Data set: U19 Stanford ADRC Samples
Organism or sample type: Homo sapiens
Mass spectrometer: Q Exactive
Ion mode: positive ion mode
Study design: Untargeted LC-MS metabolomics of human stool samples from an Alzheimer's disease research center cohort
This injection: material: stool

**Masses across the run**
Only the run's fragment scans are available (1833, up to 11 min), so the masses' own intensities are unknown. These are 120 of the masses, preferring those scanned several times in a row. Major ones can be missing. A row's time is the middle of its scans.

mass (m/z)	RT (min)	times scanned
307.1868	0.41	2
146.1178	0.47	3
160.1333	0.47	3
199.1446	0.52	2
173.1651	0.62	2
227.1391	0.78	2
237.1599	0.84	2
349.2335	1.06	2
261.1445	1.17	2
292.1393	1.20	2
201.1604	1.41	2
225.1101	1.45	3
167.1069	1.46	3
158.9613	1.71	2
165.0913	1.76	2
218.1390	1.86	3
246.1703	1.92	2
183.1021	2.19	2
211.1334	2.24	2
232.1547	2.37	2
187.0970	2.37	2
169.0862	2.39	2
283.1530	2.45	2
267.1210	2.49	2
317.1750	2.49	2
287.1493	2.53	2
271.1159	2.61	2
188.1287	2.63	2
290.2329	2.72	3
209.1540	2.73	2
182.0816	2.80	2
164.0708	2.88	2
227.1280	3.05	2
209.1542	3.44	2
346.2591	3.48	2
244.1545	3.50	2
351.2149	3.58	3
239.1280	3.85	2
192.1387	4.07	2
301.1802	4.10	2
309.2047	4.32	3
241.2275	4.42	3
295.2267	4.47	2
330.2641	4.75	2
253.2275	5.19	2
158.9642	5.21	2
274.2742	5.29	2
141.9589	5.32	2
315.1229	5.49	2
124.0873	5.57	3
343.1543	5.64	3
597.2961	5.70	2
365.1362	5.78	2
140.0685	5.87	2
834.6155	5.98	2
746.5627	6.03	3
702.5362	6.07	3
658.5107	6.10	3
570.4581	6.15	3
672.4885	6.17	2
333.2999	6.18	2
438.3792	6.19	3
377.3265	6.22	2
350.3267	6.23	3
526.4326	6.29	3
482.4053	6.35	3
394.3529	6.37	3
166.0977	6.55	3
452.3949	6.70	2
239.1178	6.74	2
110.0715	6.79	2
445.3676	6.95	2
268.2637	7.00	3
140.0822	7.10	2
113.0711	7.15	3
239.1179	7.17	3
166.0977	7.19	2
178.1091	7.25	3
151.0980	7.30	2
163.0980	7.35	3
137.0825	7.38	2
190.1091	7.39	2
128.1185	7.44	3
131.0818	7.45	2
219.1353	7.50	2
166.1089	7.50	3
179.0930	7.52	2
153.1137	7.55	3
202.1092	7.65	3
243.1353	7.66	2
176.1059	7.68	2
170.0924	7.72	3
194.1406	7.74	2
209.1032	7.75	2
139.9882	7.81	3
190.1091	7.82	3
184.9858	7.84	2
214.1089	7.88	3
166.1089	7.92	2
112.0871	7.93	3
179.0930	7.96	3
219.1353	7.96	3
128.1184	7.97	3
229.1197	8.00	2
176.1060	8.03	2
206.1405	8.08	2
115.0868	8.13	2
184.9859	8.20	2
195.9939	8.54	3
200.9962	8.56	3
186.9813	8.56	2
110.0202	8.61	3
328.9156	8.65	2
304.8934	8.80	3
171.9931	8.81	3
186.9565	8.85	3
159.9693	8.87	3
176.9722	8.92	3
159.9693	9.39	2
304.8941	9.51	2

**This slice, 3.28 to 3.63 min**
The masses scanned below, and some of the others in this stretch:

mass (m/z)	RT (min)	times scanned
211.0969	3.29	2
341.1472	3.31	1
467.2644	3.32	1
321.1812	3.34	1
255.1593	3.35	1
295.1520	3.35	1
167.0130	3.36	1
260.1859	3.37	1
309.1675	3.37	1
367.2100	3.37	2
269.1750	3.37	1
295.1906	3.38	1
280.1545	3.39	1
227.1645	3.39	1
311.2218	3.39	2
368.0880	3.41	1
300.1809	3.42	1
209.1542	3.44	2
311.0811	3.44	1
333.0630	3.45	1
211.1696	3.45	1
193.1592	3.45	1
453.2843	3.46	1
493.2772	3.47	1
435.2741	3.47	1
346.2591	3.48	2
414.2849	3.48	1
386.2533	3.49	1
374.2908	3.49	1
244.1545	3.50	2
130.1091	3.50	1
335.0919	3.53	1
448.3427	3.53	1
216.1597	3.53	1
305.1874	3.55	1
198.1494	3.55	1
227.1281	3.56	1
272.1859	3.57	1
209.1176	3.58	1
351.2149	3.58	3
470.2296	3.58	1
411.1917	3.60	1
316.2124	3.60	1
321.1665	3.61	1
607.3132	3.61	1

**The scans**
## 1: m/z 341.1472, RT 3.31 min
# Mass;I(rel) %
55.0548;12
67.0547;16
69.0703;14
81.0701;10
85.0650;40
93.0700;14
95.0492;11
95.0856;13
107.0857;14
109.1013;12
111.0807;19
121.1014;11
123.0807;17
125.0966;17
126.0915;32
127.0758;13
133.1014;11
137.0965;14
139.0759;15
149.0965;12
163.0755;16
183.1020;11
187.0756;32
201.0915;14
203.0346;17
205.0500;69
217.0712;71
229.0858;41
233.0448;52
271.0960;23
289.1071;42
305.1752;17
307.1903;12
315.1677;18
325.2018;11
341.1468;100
Ion formula probably C17H22N2NaO4+. A better scan would help confirm this. Estimated probability 0.78.

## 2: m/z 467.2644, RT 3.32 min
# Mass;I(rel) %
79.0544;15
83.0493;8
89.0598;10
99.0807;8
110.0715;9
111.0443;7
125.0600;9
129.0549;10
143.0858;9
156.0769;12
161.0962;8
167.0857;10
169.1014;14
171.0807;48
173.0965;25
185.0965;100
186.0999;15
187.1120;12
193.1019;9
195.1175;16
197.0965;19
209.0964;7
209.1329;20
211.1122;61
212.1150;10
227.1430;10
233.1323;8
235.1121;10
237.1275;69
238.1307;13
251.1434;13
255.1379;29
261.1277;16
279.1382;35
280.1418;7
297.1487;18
Ion C25H39O8+, likely [M+H]+ of C25H38O8; structure open. Estimated probability 0.93.

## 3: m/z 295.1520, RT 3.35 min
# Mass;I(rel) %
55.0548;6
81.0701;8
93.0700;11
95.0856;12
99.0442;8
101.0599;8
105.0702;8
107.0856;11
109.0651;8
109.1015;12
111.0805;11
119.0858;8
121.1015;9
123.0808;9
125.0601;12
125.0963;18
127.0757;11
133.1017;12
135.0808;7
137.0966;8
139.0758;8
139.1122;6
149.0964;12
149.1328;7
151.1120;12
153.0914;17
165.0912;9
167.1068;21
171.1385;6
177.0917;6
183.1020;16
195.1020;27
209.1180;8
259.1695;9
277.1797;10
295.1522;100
Composition C14H24NaO5+; not identified further. This ion alone may not settle the call. Estimated probability 0.98.

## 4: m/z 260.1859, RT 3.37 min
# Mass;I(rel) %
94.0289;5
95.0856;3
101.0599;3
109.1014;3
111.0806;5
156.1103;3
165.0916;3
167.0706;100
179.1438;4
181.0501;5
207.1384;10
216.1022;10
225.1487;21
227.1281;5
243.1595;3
Precursor loses H2O + NH3 to 225.1487. Ion formula probably C13H26NO4+. Much of the strong signal is not assigned to this ion.

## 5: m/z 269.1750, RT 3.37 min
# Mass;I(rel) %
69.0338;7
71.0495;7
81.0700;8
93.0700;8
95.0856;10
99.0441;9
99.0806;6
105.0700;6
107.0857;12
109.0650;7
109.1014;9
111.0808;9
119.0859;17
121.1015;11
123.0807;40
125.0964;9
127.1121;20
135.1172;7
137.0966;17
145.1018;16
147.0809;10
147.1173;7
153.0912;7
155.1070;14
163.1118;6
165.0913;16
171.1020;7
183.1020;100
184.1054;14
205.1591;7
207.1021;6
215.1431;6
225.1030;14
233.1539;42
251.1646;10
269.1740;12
Assigned ions: 233.1539 C15H21O2+, 183.1020 C10H15O3+. Composition C15H25O4+; not identified further. Estimated probability 1.00.

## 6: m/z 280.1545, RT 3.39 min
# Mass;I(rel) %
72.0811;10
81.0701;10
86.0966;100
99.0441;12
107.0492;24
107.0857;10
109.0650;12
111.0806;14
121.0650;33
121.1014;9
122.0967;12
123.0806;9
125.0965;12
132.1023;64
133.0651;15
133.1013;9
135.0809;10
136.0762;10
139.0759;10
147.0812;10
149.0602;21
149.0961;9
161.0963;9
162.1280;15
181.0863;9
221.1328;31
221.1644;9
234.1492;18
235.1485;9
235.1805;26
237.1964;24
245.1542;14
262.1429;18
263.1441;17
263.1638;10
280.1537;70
Assigned product ions: 132.1023 C6H14NO2+, 121.0650 C8H9O+, 107.0492 C7H7O+, 86.0966 C5H12N+. Composition C15H22NO4+; not identified further. Estimated probability 1.00.

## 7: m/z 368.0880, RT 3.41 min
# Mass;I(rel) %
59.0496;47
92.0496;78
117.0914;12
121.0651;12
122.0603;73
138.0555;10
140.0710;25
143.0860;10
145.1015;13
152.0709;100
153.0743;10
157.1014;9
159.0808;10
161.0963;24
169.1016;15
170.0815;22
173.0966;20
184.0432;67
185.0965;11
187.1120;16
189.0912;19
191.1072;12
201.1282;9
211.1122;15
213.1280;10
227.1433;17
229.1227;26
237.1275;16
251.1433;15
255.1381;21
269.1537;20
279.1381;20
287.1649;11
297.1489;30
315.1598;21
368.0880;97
Best formula C16H15F2N3O3S as [M+H]+; not identified further.

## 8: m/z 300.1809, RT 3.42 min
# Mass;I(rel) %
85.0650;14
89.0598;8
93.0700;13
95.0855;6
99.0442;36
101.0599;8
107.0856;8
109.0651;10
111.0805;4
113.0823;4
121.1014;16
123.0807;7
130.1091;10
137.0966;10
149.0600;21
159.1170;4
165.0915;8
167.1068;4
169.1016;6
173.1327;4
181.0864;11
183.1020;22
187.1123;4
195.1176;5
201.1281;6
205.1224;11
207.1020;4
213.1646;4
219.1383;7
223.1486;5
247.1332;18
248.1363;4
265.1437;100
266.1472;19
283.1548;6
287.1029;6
Peaks explained: 265.1437 C15H21O4+, 183.1020 C10H15O3+, 99.0442 C5H7O2+. Ion C15H26NO5+, likely [M+NH4]+ of C15H22O5; structure open. Estimated probability 0.94.

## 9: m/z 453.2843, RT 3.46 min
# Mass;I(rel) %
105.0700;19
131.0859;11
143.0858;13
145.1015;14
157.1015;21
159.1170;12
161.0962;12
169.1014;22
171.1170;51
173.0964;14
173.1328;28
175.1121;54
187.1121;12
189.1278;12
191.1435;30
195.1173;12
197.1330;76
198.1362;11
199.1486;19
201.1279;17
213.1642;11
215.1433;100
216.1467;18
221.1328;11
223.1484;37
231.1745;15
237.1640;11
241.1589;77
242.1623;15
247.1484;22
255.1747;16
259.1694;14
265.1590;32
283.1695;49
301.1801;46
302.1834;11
Assigned product ions: 241.1589 C17H21O+, 215.1433 C15H19O+, 197.1330 C15H17+. Ion C25H41O7+, likely [M+H]+ of C25H40O7; structure open. Estimated probability 0.98.
Possible structures for C25H40O7 [M+H]+ (probability): CCC(C)(C)C(=O)OC1CC(C)C(O)C2=CC(O)C(C)C(CCC3CC(O)CC(=O)O3)C21, p=9% | CCC(C)(C)C(=O)OC1CC(CO)C=C2C=CC(C)C(CCC(O)CC(O)CC(=O)O)C21, p=7% | none of these, p=84%

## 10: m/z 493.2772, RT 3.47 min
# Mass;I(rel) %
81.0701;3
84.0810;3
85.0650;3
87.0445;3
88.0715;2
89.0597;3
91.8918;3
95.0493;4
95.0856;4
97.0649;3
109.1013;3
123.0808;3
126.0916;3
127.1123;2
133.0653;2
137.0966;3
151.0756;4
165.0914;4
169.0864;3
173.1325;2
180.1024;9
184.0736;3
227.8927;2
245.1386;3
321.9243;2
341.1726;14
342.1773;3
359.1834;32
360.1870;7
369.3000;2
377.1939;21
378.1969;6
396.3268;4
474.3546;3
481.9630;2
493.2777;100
Ion formula probably C25H42NaO8+. Estimated probability 0.78.

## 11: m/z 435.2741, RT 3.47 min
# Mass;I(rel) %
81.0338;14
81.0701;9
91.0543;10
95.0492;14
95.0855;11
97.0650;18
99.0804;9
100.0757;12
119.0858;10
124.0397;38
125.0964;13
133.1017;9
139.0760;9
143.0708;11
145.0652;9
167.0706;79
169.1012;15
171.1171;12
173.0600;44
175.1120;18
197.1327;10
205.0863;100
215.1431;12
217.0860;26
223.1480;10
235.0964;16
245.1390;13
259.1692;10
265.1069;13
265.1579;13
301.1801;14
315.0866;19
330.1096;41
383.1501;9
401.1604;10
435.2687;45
Ion formula probably C25H39O6+. Estimated probability 0.58.

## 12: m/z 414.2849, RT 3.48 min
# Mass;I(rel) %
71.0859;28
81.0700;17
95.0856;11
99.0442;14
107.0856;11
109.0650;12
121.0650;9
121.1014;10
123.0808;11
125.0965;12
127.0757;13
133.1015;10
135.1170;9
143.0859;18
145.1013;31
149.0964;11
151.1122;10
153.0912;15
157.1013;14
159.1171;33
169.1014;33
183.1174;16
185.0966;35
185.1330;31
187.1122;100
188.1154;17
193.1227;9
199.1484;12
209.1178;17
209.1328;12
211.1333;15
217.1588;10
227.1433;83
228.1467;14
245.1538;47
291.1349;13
Small ions: 169.1014 C13H13+, 159.1171 C12H15+, 145.1013 C11H13+, 143.0859 C11H11+, 71.0859 C5H11+. Candidate ion formulas, none certain: C22H40NO6+, score 0.47. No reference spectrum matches.

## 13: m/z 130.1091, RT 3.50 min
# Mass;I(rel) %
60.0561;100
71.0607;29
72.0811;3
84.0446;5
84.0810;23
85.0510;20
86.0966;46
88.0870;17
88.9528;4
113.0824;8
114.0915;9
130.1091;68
Assigned ions: 113.0824 C4H9N4+, 88.0870 C3H10N3+, 71.0607 C3H7N2+. Ion C4H12N5+, likely [M+H]+ of C4H11N5; structure open. Estimated probability 0.98.

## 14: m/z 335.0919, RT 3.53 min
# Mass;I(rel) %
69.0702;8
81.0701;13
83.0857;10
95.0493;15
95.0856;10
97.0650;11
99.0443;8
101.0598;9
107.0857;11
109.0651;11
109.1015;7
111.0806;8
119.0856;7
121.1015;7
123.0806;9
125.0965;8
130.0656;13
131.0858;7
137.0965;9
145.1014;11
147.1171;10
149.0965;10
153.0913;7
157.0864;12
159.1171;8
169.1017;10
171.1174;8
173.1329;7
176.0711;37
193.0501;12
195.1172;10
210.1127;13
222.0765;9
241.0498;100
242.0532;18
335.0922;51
Small ions: 157.0864 C8H13O3+, 130.0656 C9H8N+, 109.0651 C7H9O+, 95.0493 C6H7O+, 81.0701 C6H9+. Candidate ion formulas, none certain: C12H19N2O7S+, score 0.34. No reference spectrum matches.

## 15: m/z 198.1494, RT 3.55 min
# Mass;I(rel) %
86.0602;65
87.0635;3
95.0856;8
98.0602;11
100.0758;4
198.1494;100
Assigned ions: 98.0602 C5H8NO+, 95.0856 C7H11+, 86.0602 C4H8NO+. Composition C11H20NO2+; not identified further. Estimated probability 1.00.

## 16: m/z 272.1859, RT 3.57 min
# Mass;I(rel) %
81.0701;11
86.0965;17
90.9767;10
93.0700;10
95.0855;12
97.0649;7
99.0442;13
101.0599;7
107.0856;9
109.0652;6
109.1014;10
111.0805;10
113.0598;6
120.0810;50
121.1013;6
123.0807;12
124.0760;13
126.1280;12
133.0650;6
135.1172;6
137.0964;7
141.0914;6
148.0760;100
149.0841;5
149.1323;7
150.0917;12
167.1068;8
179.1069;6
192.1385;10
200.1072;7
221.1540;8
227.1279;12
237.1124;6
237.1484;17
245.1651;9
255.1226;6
Assigned ions: 237.1484 C14H21O3+, 227.1279 C12H19O4+, 99.0442 C5H7O2+, 95.0855 C7H11+. Composition C14H26NO4+; not identified further. Estimated probability 0.95.

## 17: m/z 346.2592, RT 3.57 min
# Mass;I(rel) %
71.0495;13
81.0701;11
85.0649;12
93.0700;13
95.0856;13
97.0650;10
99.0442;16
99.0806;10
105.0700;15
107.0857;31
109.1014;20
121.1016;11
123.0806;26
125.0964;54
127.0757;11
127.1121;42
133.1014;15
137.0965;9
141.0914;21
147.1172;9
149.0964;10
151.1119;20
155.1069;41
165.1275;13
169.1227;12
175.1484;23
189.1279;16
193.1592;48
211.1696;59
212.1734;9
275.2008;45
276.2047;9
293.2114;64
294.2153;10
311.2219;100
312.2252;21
Assigned ions: 311.2219 C18H31O4+, 293.2114 C18H29O3+, 211.1696 C13H23O2+, 125.0964 C8H13O+. Ion C18H36NO5+, likely [M+NH4]+ of C18H32O5; structure open. Estimated probability 0.92.

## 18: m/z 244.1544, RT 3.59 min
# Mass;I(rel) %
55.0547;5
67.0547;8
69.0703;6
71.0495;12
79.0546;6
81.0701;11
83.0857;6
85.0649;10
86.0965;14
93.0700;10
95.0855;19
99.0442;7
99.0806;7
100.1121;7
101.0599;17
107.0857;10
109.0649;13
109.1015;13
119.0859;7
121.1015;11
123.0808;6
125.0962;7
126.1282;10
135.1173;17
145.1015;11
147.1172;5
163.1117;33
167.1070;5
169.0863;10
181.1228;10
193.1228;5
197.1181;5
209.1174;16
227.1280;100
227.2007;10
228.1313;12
Fragment formulas: 227.1280 C12H19O4+, 163.1117 C11H15O+, 135.1173 C10H15+, 95.0855 C7H11+. Composition C12H22NO4+; not identified further. Estimated probability 1.00.

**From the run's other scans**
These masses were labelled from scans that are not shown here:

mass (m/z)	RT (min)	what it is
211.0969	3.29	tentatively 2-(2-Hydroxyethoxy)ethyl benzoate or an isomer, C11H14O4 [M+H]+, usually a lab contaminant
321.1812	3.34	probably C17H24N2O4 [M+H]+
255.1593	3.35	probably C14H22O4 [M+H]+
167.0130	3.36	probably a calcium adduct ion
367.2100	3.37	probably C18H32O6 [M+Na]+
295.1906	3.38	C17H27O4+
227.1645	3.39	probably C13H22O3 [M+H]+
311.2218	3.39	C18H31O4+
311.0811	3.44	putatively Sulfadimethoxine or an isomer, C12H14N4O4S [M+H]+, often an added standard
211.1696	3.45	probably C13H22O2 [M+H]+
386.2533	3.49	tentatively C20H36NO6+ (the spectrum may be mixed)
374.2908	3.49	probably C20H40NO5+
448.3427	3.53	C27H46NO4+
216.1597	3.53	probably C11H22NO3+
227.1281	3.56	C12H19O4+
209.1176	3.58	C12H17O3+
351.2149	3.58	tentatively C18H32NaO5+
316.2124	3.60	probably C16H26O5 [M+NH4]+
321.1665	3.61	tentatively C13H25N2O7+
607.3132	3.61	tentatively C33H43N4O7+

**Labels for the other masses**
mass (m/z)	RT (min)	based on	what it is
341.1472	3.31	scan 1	tentatively C17H22N2NaO4+
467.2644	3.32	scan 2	probably C25H38O8 [M+H]+
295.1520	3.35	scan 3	probably C14H24NaO5+
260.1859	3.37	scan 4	tentatively C13H26NO4+ (the spectrum may be mixed)
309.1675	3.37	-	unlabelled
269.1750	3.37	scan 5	C15H25O4+
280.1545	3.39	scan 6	C15H22NO4+
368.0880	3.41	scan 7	probably C16H15F2N3O3S [M+H]+
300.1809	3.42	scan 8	probably C15H22O5 [M+NH4]+
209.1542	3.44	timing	probably [M+H-H2O]+ of the molecule that gives 227.1645 (C13H22O3)
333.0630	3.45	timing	probably [M+Na]+ of the molecule that gives 311.0811 (putatively Sulfadimethoxine or an isomer), often an added standard
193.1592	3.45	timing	probably [M+H-H2O]+ of the molecule that gives 211.1696 (C13H22O2)
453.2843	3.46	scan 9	probably C25H40O7 [M+H]+
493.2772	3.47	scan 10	tentatively C25H42NaO8+
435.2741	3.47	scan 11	tentatively C25H39O6+
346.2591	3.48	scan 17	probably C18H32O5 [M+NH4]+
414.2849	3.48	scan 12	unlabelled
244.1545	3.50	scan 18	C12H22NO4+
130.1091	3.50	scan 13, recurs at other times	probably C4H11N5 [M+H]+ (perhaps background, or a peak's tail)
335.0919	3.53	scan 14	unlabelled
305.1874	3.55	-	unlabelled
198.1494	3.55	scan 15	C11H20NO2+
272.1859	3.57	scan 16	C14H26NO4+
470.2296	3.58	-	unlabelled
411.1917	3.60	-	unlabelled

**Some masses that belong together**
- At 3.39 min, 2 masses probably come from one molecule, C13H22O3: 227.1645 [M+H]+ and 209.1542 [M+H-H2O]+.
- At 3.44 min, 2 masses probably come from one molecule, putatively Sulfadimethoxine or an isomer (C12H14N4O4S), often an added standard: 311.0811 [M+H]+ and 333.0630 [M+Na]+.
- At 3.45 min, 2 masses probably come from one molecule, C13H22O2: 211.1696 [M+H]+ and 193.1592 [M+H-H2O]+.